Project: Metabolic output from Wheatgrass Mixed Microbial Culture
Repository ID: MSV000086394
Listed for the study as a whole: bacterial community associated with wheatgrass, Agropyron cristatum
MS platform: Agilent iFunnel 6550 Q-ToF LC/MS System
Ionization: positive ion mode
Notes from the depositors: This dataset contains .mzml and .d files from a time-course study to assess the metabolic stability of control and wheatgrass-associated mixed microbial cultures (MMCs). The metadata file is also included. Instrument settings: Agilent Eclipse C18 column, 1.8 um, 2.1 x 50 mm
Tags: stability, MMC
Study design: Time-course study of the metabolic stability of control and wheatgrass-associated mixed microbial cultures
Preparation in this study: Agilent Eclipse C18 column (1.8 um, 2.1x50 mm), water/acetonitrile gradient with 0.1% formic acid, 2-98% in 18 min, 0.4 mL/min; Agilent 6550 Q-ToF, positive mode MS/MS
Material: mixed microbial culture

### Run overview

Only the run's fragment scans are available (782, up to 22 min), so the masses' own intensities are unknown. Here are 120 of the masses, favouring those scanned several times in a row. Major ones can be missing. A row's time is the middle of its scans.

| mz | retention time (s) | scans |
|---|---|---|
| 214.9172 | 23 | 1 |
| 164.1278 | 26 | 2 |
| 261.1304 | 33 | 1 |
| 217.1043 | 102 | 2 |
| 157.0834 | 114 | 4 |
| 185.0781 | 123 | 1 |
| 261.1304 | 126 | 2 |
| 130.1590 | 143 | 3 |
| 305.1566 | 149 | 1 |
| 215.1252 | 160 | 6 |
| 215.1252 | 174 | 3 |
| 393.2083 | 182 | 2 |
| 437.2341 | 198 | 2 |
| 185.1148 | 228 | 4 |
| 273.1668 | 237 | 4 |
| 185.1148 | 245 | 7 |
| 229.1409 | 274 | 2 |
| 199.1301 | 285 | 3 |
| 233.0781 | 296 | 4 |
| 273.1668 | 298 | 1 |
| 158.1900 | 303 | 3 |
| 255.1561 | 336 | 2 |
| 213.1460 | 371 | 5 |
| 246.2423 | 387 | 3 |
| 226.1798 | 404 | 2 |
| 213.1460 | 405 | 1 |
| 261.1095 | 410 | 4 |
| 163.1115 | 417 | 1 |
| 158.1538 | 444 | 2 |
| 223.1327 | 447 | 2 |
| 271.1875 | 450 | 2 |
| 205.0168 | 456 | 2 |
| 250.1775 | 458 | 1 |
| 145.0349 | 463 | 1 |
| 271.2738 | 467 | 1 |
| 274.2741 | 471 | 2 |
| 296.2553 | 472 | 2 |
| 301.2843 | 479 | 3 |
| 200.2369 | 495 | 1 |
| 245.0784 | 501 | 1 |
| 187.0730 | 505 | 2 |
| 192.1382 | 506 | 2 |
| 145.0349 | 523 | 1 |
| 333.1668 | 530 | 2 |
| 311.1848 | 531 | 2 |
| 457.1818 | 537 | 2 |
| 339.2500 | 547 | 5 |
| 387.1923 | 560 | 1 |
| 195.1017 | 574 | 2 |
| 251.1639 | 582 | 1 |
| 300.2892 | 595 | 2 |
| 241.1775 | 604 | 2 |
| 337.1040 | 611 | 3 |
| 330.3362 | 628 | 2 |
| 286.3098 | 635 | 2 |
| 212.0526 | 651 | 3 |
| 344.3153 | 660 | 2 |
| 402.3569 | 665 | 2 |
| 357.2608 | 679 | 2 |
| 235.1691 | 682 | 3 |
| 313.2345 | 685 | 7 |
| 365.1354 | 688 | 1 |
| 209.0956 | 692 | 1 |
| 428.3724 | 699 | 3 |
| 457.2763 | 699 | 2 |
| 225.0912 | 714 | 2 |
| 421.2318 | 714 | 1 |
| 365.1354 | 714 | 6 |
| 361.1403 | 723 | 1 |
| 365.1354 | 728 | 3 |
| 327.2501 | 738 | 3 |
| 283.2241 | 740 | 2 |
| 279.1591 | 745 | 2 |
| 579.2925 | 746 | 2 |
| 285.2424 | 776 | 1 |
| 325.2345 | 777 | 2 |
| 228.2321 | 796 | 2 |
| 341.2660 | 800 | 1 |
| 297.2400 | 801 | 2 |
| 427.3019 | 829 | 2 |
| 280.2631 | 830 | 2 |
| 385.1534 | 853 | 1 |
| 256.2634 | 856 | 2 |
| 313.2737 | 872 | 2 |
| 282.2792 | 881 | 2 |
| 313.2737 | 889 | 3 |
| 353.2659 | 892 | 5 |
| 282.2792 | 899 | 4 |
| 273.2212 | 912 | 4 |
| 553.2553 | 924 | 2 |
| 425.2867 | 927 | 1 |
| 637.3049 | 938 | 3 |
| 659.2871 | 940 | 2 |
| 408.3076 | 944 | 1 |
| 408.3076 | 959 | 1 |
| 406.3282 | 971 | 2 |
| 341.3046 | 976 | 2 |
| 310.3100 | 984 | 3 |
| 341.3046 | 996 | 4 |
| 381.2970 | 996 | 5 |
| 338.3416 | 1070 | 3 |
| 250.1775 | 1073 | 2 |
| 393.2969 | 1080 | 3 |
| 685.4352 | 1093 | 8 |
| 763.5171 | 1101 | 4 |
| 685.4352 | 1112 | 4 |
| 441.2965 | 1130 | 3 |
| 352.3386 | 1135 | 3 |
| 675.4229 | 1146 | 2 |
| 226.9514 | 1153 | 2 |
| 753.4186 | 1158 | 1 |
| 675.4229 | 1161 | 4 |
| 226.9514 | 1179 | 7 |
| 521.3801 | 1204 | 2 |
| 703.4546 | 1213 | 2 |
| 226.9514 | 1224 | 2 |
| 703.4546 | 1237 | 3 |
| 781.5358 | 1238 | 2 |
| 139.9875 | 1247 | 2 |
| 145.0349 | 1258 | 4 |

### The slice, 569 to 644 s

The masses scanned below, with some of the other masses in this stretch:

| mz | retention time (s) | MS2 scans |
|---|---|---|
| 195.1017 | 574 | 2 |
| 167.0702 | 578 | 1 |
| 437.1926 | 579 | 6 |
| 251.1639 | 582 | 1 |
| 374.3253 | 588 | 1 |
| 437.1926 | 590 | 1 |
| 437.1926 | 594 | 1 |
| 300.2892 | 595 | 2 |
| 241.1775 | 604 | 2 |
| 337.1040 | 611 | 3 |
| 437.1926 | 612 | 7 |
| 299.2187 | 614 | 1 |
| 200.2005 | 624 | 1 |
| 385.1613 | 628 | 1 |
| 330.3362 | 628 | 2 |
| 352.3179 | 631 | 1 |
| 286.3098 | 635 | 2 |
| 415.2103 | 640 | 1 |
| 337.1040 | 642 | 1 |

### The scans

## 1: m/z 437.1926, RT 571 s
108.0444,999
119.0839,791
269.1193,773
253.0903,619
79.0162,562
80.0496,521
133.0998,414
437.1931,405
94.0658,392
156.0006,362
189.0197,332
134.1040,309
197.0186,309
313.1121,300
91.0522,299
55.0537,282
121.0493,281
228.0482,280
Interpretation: Fragments with one fitting formula: 108.0444 C6H6NO+, 80.0496 C5H6N+, 55.0537 C4H7+. No confident formula. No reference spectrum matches.

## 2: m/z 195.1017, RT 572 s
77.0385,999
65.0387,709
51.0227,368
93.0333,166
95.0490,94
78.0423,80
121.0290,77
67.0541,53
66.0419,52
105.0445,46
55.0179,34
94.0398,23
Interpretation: Ion C11H15O3+, likely [M+H]+ of C11H14O3; structure open. Likely class: Benzene and substituted derivatives.
Possible structures for C11H14O3 [M+H]+ (probability): 0.37 Butyl paraben, CCCCOC(=O)c1ccc(O)cc1 | 0.18 Ethyl 4-ethoxybenzoate, CCOC(=O)c1ccc(OCC)cc1 | 0.09 4-Butoxybenzoic acid, CCCCOc1ccc(C(=O)O)cc1 | 0.36 other
Fragment ions: m/z 51.0227 C4H3+ (C7H12O3 lost) | m/z 65.0387 C5H5+ (C6H10O3 lost) | m/z 67.0541 C5H7+ (C6H8O3 lost) | m/z 77.0385 C6H5+ (C5H10O3 lost) | m/z 93.0333 C6H5O+ (C5H10O2 lost) | m/z 95.0490 C6H7O+ (C5H8O2 lost) | m/z 121.0290 C7H5O2+ (C4H10O lost)

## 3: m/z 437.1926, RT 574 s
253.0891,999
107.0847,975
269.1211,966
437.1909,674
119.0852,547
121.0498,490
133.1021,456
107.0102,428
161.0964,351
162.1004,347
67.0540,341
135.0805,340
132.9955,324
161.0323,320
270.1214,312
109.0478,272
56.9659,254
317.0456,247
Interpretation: Fragments with one fitting formula: 135.0805 C9H11O+, 119.0852 C9H11+, 107.0847 C8H11+, 67.0540 C5H7+. No confident formula. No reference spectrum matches.

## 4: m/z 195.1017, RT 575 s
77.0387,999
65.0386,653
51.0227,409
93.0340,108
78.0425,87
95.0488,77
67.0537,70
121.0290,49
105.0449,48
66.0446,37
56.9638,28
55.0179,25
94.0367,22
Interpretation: Ion C11H15O3+, likely [M+H]+ of C11H14O3; structure open. Likely class: Benzene and substituted derivatives.
Possible structures for C11H14O3 [M+H]+ (probability): 0.37 Butyl paraben, CCCCOC(=O)c1ccc(O)cc1 | 0.18 Ethyl 4-ethoxybenzoate, CCOC(=O)c1ccc(OCC)cc1 | 0.09 4-Butoxybenzoic acid, CCCCOc1ccc(C(=O)O)cc1 | 0.36 other
Fragment ions: m/z 51.0227 C4H3+ (C7H12O3 lost) | m/z 65.0386 C5H5+ (C6H10O3 lost) | m/z 67.0537 C5H7+ (C6H8O3 lost) | m/z 77.0387 C6H5+ (C5H10O3 lost) | m/z 93.0340 C6H5O+ (C5H10O2 lost) | m/z 95.0488 C6H7O+ (C5H8O2 lost) | m/z 121.0290 C7H5O2+ (C4H10O lost)

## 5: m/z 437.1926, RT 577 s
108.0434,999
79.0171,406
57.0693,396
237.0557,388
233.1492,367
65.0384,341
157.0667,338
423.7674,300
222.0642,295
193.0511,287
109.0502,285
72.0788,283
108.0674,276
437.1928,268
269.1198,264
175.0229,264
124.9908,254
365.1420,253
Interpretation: Fragments with one fitting formula: 79.0171 C5H3O+, 65.0384 C5H5+, 57.0693 C4H9+. No confident formula. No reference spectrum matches.

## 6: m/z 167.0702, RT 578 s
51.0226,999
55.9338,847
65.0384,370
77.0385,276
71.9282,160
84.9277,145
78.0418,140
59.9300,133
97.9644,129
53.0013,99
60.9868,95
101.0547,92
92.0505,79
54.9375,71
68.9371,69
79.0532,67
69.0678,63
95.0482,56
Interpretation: Ion C9H11O3+, likely [M+H]+ of C9H10O3; structure open.
Fragment ions: m/z 51.0226 C4H3+ (C5H8O3 lost) | m/z 53.0013 C3HO+ (C6H10O2 lost) | m/z 65.0384 C5H5+ (C4H6O3 lost) | m/z 77.0385 C6H5+ (C3H6O3 lost) | m/z 79.0532 C6H7+ (C3H4O3 lost) | m/z 95.0482 C6H7O+ (C3H4O2 lost)

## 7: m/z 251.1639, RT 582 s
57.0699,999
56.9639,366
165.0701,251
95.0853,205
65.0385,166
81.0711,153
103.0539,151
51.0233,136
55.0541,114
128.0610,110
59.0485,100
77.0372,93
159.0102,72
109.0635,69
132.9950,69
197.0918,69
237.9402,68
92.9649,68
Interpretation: The ion is C15H23O3+.
Fragment ions: m/z 51.0233 C4H3+ | m/z 55.0541 C4H7+ (C11H16O3 lost) | m/z 57.0699 C4H9+ (C11H14O3 lost) | m/z 59.0485 C3H7O+ (C12H16O2 lost) | m/z 65.0385 C5H5+ (C10H18O3 lost) | m/z 95.0853 C7H11+ (C8H12O3 lost) | m/z 103.0539 C8H7+ (C7H16O3 lost) | m/z 128.0610 C10H8+•

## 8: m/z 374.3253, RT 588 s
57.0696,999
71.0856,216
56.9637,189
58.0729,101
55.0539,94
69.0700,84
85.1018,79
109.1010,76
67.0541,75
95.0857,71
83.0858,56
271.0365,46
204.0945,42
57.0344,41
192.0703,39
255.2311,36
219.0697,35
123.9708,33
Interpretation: Tentative composition C21H44NO4+.
Fragment ions: m/z 55.0539 C4H7+ | m/z 57.0344 C3H5O+ | m/z 57.0696 C4H9+ | m/z 67.0541 C5H7+ | m/z 69.0700 C5H9+ | m/z 71.0856 C5H11+ | m/z 83.0858 C6H11+ | m/z 85.1018 C6H13+ | m/z 95.0857 C7H11+ | m/z 109.1010 C8H13+

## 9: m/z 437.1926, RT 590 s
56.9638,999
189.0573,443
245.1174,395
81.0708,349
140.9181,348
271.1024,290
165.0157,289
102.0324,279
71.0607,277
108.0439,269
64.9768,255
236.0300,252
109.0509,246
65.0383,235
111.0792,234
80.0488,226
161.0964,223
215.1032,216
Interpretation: Fragments with one fitting formula: 80.0488 C5H6N+, 71.0607 C3H7N2+, 65.0383 C5H5+. No confident formula. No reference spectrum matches.

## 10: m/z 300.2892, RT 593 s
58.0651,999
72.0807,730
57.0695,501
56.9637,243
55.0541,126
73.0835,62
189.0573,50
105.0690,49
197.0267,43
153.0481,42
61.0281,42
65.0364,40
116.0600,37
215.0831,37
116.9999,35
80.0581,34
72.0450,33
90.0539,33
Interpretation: Ion C18H38NO2+, likely [M+H]+ of C18H37NO2; structure open.
Fragment ions: m/z 55.0541 C4H7+ | m/z 57.0695 C4H9+ | m/z 58.0651 C3H8N+ | m/z 61.0281 C2H5O2+ | m/z 72.0807 C4H10N+ | m/z 105.0690 C8H9+

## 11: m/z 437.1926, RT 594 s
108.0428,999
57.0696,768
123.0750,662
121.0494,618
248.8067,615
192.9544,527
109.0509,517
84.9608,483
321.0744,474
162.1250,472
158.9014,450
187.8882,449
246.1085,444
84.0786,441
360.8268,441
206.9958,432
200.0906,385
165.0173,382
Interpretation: Tentative composition C24H30NaO6+. A better scan would help confirm this. Some main peaks are unassigned, so the spectrum may be mixed.

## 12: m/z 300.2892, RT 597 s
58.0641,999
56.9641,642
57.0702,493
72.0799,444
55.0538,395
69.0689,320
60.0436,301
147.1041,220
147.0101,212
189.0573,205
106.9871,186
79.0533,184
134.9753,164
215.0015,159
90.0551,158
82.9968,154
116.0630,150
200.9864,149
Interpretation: Tentative composition C18H38NO2+.

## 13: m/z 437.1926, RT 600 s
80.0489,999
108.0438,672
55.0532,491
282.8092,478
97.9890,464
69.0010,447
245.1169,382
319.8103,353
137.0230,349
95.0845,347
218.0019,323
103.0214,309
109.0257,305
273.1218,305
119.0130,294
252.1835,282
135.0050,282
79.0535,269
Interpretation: Tentative composition C24H30NaO6+. Some main peaks are unassigned, so the spectrum may be mixed.

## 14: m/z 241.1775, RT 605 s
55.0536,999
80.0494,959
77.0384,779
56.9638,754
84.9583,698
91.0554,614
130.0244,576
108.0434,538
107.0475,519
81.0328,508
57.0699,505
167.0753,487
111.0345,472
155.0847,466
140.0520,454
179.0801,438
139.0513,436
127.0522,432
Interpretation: Fragments with one fitting formula: 57.0699 C4H9+, 55.0536 C4H7+. No confident formula. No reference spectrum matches.

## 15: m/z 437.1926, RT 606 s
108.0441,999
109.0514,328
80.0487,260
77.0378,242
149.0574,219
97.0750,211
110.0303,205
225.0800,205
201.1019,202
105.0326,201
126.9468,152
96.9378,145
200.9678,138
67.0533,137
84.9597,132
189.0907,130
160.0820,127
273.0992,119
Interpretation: Tentative composition C24H30NaO6+. A better scan would help confirm this. Some main peaks are unassigned, so the spectrum may be mixed.

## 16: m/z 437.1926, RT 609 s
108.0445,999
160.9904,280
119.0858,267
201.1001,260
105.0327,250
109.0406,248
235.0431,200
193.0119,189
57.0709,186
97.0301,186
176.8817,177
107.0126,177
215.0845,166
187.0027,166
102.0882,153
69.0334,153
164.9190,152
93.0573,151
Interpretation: Tentative composition C24H30NaO6+. A better scan would help confirm this. Some main peaks are unassigned, so the spectrum may be mixed.

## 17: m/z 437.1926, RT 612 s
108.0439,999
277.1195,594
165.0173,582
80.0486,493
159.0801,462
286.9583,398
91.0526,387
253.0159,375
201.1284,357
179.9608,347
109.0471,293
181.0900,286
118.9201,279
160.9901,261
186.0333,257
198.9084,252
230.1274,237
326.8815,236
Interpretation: Fragments with one fitting formula: 80.0486 C5H6N+. No confident formula. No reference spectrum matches.

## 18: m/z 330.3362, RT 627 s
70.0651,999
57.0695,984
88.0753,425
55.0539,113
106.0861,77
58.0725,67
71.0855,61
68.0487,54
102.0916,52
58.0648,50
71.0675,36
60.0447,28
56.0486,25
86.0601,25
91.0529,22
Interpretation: The ion is C20H44NO2+.
Fragment ions: m/z 55.0539 C4H7+ | m/z 57.0695 C4H9+ | m/z 71.0855 C5H11+

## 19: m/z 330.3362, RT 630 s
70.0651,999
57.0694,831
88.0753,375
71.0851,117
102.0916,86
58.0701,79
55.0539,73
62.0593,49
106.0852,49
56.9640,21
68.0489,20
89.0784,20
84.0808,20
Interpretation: The ion is C20H44NO2+.
Fragment ions: m/z 55.0539 C4H7+ | m/z 57.0694 C4H9+ | m/z 71.0851 C5H11+

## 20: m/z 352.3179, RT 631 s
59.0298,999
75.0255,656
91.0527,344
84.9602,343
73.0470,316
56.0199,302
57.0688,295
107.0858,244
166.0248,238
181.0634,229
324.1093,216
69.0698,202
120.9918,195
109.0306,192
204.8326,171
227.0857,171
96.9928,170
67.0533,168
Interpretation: The ion is C20H43NNaO2+. Another ion of the same compound would help confirm this. Some main peaks are unassigned, so the spectrum may be mixed.

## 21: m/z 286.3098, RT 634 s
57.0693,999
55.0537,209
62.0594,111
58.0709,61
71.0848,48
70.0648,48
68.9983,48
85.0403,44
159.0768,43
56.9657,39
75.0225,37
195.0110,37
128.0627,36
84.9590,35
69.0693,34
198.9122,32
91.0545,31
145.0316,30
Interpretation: Ion C18H40NO+, likely [M+H]+ of C18H39NO; structure open.
Fragment ions: m/z 55.0537 C4H7+ | m/z 57.0693 C4H9+ | m/z 62.0594 C2H8NO+ | m/z 70.0648 C4H8N+ | m/z 71.0848 C5H11+

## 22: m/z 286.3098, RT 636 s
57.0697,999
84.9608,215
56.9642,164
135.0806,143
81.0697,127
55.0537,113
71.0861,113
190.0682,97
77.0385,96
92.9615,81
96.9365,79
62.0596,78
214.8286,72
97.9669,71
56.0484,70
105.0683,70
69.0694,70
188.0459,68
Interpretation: The ion is C18H40NO+. A better scan would help confirm this.
Fragment ions: m/z 55.0537 C4H7+ | m/z 56.0484 C3H6N+ | m/z 57.0697 C4H9+ | m/z 62.0596 C2H8NO+ | m/z 69.0694 C5H9+ | m/z 71.0861 C5H11+ | m/z 81.0697 C6H9+

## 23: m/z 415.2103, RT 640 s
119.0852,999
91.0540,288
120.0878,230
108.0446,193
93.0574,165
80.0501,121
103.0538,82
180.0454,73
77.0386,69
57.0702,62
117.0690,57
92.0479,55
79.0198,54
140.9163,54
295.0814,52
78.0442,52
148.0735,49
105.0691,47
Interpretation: Fragments with one fitting formula: 119.0852 C9H11+, 117.0690 C9H9+, 108.0446 C6H6NO+, 103.0538 C8H7+, 91.0540 C7H7+, 80.0501 C5H6N+, 77.0386 C6H5+, 57.0702 C4H9+. No confident formula. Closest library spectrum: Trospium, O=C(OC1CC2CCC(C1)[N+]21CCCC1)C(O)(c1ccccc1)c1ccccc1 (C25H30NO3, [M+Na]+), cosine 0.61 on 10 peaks; too weak to name it.

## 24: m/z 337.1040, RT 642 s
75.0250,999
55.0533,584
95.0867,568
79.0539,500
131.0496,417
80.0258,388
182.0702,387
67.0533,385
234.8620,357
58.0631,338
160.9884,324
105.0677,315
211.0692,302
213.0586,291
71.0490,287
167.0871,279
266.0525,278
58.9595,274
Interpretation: Fragments with one fitting formula: 79.0539 C6H7+, 71.0490 C4H7O+, 67.0533 C5H7+. No confident formula. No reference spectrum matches.

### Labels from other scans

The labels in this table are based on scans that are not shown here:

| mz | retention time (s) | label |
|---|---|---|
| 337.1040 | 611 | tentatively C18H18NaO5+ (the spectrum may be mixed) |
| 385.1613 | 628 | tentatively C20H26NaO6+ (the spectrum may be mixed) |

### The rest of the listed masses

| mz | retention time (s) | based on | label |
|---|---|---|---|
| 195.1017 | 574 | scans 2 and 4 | probably C11H14O3 [M+H]+ |
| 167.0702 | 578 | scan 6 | probably C9H10O3 [M+H]+ |
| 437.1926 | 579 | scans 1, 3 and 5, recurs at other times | unknown (perhaps background, or a peak's tail) |
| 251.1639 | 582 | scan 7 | C15H23O3+ |
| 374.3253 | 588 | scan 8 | tentatively C21H44NO4+ |
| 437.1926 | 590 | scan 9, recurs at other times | unknown (perhaps background, or a peak's tail) |
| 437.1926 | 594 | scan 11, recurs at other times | tentatively C24H30NaO6+ (the spectrum may be mixed) (perhaps background, or a peak's tail) |
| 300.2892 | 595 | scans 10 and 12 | probably C18H37NO2 [M+H]+ |
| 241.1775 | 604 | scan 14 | unknown |
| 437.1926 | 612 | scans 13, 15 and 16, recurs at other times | tentatively C24H30NaO6+ (the spectrum may be mixed) (perhaps background, or a peak's tail) |
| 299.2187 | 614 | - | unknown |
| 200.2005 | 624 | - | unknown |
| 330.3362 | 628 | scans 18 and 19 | C20H44NO2+ |
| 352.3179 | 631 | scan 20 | probably C20H43NNaO2+ (the spectrum may be mixed) |
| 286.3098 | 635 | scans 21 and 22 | probably C18H39NO [M+H]+ |
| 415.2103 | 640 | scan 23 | unknown |
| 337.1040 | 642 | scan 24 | unknown |